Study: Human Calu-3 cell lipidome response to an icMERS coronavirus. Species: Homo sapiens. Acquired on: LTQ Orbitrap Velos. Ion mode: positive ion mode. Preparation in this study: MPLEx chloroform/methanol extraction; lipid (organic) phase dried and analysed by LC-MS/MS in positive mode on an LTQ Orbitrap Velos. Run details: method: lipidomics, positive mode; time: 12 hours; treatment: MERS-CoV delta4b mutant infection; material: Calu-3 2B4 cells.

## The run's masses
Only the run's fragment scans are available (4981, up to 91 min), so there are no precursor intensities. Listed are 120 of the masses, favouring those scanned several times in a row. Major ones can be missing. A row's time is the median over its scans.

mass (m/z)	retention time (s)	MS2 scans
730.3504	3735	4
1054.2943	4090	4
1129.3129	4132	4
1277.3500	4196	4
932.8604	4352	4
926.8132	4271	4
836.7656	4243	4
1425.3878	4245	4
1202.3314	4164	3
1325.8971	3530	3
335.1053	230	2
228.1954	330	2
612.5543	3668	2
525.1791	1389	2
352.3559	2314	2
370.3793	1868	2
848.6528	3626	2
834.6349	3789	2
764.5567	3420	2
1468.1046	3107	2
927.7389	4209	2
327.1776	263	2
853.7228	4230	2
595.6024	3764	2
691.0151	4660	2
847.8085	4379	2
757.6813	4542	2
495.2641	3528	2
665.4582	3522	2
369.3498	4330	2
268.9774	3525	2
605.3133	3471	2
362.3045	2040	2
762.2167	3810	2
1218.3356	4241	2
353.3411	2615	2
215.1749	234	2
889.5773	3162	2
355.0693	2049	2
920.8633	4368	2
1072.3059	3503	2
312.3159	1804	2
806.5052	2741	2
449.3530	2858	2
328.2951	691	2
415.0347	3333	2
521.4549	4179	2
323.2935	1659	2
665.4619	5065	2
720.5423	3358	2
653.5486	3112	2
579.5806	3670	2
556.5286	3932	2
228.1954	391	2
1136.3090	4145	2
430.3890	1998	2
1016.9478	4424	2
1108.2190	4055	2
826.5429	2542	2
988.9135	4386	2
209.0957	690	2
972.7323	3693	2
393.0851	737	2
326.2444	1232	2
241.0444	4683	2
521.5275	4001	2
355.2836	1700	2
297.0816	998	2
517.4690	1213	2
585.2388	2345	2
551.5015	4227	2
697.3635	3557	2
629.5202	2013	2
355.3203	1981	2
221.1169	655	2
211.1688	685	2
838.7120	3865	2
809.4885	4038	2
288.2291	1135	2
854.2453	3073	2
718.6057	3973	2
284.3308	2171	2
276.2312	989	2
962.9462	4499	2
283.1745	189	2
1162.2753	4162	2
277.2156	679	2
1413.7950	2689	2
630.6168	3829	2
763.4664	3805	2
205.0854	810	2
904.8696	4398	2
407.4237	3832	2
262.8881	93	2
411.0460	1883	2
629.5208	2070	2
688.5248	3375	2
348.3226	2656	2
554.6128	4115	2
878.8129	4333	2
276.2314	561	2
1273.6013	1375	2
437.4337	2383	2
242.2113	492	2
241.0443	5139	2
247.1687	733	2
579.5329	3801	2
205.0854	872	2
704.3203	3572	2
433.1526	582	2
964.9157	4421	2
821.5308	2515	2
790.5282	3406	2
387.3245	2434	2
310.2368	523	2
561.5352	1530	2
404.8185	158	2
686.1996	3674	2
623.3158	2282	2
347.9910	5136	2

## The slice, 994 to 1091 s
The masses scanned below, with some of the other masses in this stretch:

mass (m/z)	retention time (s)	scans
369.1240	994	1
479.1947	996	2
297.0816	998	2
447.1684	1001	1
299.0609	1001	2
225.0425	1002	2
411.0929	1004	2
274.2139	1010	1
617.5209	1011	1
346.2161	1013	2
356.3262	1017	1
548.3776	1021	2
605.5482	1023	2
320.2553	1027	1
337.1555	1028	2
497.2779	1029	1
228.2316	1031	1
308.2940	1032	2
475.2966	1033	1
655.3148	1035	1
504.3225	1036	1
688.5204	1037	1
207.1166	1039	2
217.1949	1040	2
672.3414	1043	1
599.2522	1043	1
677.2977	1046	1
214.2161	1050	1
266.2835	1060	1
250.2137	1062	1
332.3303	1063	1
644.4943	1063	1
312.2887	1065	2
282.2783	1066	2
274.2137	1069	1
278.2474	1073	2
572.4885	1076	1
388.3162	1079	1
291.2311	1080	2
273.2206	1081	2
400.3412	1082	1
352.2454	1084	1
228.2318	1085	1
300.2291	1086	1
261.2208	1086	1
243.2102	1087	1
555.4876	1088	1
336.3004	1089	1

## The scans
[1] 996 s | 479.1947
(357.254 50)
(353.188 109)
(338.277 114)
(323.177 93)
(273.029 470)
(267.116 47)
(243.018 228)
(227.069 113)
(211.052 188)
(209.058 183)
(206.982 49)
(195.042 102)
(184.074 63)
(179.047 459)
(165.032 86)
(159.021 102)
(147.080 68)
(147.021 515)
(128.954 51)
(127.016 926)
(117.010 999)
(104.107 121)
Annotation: Ion C21H37O8P2+, likely [M+H]+ of C21H36O8P2; structure open. Estimated probability 0.79.
Chance of each structure for C21H36O8P2 [M+H]+: COP(=O)(OC)OCC1(CO)COP(Oc2ccc(C(C)(C)C)cc2C(C)(C)C)OC1 (in silico): 13%; other: 87%
Peak formulas, by exact mass: 127.016 C2H8O4P+; 147.021 C5H8O3P+; 147.080 C10H11O+; 159.021 C6H8O3P+; 165.032 C5H10O4P+; 179.047 C6H12O4P+; 195.042 C6H12O5P+; 206.982 C2H9O7P2+; 209.058 C7H14O5P+; 211.052 C10H12O3P+; 243.018 C6H13O6P2+; 267.116 C14H20O3P+; 273.029 C7H15O7P2+; 323.177 C18H28O3P+; 353.188 C19H30O4P+

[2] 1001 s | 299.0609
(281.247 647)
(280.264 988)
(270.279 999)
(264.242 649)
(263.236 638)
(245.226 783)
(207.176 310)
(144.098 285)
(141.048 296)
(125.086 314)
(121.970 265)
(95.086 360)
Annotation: Best ion formula, uncertain: C20H12OP+. Possibly formed in the source.

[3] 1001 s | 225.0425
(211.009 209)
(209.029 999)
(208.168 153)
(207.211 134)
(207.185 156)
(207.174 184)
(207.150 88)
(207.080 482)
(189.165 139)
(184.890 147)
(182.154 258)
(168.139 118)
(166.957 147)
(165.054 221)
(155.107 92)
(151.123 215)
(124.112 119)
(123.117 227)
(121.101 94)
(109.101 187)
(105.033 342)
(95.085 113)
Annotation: No annotation.

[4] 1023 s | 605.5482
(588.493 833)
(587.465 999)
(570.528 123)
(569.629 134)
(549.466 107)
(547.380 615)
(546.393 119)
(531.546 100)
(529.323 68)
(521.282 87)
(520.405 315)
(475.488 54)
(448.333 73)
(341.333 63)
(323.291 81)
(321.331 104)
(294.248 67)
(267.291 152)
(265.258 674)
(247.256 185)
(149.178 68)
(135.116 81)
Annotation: Best ion formula, uncertain: C39H73O4+. Some main peaks are unassigned, so the spectrum may be mixed.

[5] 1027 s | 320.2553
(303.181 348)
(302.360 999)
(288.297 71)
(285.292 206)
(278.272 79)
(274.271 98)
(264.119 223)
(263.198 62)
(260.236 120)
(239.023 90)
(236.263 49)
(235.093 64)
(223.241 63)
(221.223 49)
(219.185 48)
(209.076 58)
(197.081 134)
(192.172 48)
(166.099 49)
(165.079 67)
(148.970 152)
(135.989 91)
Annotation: Composition C18H35NNaO2+; not identified further. Another ion of the same compound would help confirm this. Some main peaks are unassigned, so the spectrum may be mixed.

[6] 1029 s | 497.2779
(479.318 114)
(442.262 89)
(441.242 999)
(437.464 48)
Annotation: Composition C28H43NaO4P+; not identified further. Another ion of the same compound would help confirm this. Some main peaks are unassigned, so the spectrum may be mixed.

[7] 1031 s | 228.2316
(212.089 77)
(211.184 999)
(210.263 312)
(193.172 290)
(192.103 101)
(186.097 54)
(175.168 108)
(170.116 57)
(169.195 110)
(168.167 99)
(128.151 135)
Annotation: Best ion formula, uncertain: C14H30NO+. This scan alone may not settle the call. Some main peaks are unassigned, so the spectrum may be mixed.

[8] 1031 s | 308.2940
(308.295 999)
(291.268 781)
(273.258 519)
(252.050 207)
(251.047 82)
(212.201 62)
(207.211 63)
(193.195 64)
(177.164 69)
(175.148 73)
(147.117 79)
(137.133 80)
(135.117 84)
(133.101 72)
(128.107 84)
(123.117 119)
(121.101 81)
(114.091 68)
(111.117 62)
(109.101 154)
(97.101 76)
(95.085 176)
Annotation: Likely the lipid FA 20:2 amide (C20H37NO, [M+H]+). Estimated probability 0.88.
Peak formulas, by exact mass: 95.085 C7H11+; 97.101 C7H13+; 109.101 C8H13+; 111.117 C8H15+; 114.091 C6H12NO+; 121.101 C9H13+; 123.117 C9H15+; 128.107 C7H14NO+; 133.101 C10H13+; 135.117 C10H15+; 137.133 C10H17+; 147.117 C11H15+; 177.164 C13H21+; 193.195 C14H25+; 207.211 C15H27+; 212.201 C13H26NO+ (loss of C7H12); 273.258 C20H33+ (loss of H2O + NH3); 291.268 C20H35O+ (loss of NH3); 308.295 C20H38NO+ precursor

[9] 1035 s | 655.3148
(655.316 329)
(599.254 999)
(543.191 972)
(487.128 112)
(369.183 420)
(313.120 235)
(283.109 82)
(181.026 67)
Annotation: Precursor loses C4H8 to 599.254. Formula candidates: C40H44N2NaO5+, score 0.19.

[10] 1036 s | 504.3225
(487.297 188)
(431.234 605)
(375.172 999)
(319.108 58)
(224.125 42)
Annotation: Best ion formula, uncertain: C29H47NO4P+. Estimated probability 0.59.
Chance of each structure for C29H43O4P [M+NH4]+: CC(C)(C)c1cc2c(c(C(C)(C)C)c1)OP(=O)(O)Oc1c(cc(C(C)(C)C)cc1C(C)(C)C)C2: 47%; other: 53%
Peak formulas, by exact mass: 375.172 C21H28O4P+; 431.234 C25H36O4P+ (loss of C4H11N); 487.297 C29H44O4P+ (loss of NH3)

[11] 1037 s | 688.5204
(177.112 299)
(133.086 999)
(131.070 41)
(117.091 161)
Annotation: [M+NH4]+ of C34H70O12; a weak lead is CCCCCCCCCCCCOCCOCCOCCOCCOCCOCCOCCOCCOCCOCCOCCO or something close to it. Estimated probability 0.69.
Peak formulas, by exact mass: 117.091 C6H13O2+; 131.070 C6H11O3+; 133.086 C6H13O3+; 177.112 C8H17O4+

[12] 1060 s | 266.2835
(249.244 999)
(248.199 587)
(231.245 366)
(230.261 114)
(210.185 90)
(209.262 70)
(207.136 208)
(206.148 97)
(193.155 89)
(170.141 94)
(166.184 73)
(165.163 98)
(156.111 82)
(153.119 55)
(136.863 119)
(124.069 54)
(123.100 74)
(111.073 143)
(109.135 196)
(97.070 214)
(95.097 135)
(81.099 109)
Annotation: Best ion formula, uncertain: C18H36N+. Some main peaks are unassigned, so the spectrum may be mixed.

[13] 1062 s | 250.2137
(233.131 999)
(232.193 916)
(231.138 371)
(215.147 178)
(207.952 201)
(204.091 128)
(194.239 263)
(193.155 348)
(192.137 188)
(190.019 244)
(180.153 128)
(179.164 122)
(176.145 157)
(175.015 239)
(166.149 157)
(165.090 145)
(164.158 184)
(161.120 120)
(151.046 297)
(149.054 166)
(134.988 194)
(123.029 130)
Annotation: Best ion formula, uncertain: C14H29NNaO+. Another ion of the same compound would help confirm this. Some main peaks are unassigned, so the spectrum may be mixed.

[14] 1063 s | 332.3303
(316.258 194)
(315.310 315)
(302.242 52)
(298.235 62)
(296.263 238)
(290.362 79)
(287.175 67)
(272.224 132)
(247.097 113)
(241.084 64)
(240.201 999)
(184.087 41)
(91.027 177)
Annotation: Composition C23H42N+; not identified further. This scan alone may not settle the call. Some main peaks are unassigned, so the spectrum may be mixed.

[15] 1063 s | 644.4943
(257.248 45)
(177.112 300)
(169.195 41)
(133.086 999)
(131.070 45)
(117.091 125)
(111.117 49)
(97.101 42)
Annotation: [M+NH4]+ of C32H66O11; a weak lead is CCCCCCCCCCCCOCCOCCOCCOCCOCCOCCOCCOCCOCCOCCO or something close to it. Estimated probability 0.70.
Peak formulas, by exact mass: 97.101 C7H13+; 111.117 C8H15+; 117.091 C6H13O2+; 131.070 C6H11O3+; 133.086 C6H13O3+; 169.195 C12H25+; 177.112 C8H17O4+; 257.248 C16H33O2+

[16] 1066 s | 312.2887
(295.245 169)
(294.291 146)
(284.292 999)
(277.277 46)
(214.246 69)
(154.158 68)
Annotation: Composition C19H38NO2+; not identified further. This scan alone may not settle the call.

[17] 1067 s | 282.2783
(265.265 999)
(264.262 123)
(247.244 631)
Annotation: Best ion formula, uncertain: C18H36NO+. Some main peaks are unassigned, so the spectrum may be mixed.

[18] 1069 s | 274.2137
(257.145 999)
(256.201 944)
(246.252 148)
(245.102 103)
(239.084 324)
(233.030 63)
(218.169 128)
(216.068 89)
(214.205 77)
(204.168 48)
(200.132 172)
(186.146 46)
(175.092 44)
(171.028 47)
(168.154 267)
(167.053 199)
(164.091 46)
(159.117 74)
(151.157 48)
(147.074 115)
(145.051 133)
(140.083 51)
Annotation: Composition C16H29NNaO+; not identified further. Another ion of the same compound would help confirm this. Some main peaks are unassigned, so the spectrum may be mixed.

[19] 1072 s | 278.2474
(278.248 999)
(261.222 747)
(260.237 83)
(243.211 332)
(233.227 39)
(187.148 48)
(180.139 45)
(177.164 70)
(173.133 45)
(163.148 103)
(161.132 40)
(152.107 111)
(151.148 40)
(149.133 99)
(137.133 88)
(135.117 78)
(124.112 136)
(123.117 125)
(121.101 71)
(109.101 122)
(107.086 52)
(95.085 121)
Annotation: Tentatively the lipid FA 18:3 amide (C18H31NO, [M+H]+). Estimated probability 0.67.
Peak formulas, by exact mass: 95.085 C7H11+; 107.086 C8H11+; 109.101 C8H13+; 121.101 C9H13+; 123.117 C9H15+; 124.112 C8H14N+; 135.117 C10H15+; 137.133 C10H17+; 149.133 C11H17+; 151.148 C11H19+; 152.107 C9H14NO+; 161.132 C12H17+; 163.148 C12H19+; 177.164 C13H21+; 180.139 C11H18NO+ (loss of C7H14); 233.227 C17H29+ (loss of CH3NO); 243.211 C18H27+ (loss of H2O + NH3); 260.237 C18H30N+ (loss of H2O); 261.222 C18H29O+ (loss of NH3); 278.248 C18H32NO+ precursor

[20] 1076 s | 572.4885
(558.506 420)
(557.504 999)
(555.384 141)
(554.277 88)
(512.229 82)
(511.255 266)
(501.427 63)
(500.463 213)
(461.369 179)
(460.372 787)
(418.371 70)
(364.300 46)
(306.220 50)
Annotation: Best ion formula, uncertain: C33H66NO6+. This scan alone may not settle the call.

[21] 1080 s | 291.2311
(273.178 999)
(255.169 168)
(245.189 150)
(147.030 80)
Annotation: Composition C19H31O2+; not identified further. This scan alone may not settle the call. Some main peaks are unassigned, so the spectrum may be mixed.

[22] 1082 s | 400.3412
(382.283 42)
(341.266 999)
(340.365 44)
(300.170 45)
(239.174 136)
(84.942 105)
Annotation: Composition C23H46NO4+; not identified further.

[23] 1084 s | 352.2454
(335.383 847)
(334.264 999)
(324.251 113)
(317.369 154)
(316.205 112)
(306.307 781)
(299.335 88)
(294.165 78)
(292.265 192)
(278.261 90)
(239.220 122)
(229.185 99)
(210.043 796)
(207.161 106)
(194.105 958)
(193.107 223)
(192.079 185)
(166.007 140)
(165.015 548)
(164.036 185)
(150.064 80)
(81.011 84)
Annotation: Best ion formula, uncertain: C18H35NNaO4+. This scan alone may not settle the call. Some main peaks are unassigned, so the spectrum may be mixed.

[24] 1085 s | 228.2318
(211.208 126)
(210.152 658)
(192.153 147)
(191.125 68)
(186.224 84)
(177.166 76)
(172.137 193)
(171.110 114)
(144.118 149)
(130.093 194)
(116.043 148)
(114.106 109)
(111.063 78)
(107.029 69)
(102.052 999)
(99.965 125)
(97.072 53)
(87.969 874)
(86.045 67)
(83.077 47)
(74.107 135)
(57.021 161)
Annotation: Best ion formula, uncertain: C14H30NO+. This scan alone may not settle the call. Some main peaks are unassigned, so the spectrum may be mixed.

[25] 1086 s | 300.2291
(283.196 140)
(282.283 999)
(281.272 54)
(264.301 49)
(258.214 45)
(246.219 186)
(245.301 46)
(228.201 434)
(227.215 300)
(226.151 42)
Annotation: Best ion formula, uncertain: C18H31NNaO+. Another ion of the same compound would help confirm this. Some main peaks are unassigned, so the spectrum may be mixed.

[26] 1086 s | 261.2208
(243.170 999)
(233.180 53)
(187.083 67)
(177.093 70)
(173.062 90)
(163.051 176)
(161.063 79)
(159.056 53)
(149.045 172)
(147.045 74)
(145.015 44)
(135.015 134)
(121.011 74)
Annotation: Composition C18H29O+; not identified further. This scan alone may not settle the call. Some main peaks are unassigned, so the spectrum may be mixed.

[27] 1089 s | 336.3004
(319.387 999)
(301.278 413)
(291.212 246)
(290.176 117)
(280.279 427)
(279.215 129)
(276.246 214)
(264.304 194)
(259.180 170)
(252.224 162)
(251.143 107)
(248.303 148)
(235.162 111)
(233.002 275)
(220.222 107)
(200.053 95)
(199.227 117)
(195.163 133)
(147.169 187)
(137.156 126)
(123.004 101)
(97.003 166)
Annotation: No annotation.

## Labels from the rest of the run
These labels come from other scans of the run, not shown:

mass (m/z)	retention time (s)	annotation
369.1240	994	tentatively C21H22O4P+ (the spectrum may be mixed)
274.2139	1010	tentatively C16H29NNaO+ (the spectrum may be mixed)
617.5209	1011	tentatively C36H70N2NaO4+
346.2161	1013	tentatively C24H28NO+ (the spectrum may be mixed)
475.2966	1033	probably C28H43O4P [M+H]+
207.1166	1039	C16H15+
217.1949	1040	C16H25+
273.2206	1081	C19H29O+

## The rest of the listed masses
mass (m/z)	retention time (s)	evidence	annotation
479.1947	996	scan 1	probably C21H36O8P2 [M+H]+
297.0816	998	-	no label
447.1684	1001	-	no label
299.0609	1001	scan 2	tentatively C20H12OP+
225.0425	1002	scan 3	no label
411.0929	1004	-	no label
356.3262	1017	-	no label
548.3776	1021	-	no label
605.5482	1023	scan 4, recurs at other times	tentatively C39H73O4+ (the spectrum may be mixed) (perhaps background, or a peak's tail)
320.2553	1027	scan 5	probably C18H35NNaO2+ (the spectrum may be mixed)
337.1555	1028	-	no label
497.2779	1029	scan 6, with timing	probably [M+Na]+ of the molecule that gives 475.2966 (C28H43O4P)
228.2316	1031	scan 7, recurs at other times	tentatively C14H30NO+ (the spectrum may be mixed) (perhaps background, or a peak's tail)
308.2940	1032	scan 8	likely FA 20:2 amide, C20H37NO [M+H]+
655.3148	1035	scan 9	no label
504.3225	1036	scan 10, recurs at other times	tentatively C29H47NO4P+ (perhaps background, or a peak's tail)
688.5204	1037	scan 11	tentatively CCCCCCCCCCCCOCCOCCOCCOCCOCCOCCOCCOCCOCCOCCOCCO or an isomer, C34H70O12 [M+NH4]+, usually a lab contaminant
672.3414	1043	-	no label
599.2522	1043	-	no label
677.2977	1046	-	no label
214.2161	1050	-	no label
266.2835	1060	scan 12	tentatively C18H36N+ (the spectrum may be mixed)
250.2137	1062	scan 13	tentatively C14H29NNaO+ (the spectrum may be mixed)
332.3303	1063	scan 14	probably C23H42N+ (the spectrum may be mixed)
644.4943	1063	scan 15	tentatively CCCCCCCCCCCCOCCOCCOCCOCCOCCOCCOCCOCCOCCOCCO or an isomer, C32H66O11 [M+NH4]+, usually a lab contaminant
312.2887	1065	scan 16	probably C19H38NO2+
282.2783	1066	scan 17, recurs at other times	tentatively C18H36NO+ (the spectrum may be mixed) (perhaps background, or a peak's tail)
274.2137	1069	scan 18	probably C16H29NNaO+ (the spectrum may be mixed)
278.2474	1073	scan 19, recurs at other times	tentatively FA 18:3 amide, C18H31NO [M+H]+ (perhaps background, or a peak's tail)
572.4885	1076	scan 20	tentatively C33H66NO6+
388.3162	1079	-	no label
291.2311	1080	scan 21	probably C19H31O2+ (the spectrum may be mixed)
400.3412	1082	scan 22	probably C23H46NO4+
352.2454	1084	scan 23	tentatively C18H35NNaO4+ (the spectrum may be mixed)
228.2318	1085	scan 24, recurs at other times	tentatively C14H30NO+ (the spectrum may be mixed) (perhaps background, or a peak's tail)
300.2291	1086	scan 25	tentatively C18H31NNaO+ (the spectrum may be mixed)
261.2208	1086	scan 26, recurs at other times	probably C18H29O+ (the spectrum may be mixed) (perhaps background, or a peak's tail)
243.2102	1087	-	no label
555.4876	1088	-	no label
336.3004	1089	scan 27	no label

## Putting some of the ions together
- At 1033 s, 2 masses probably come from one molecule, C28H43O4P: 475.2966 [M+H]+ and 497.2779 [M+Na]+.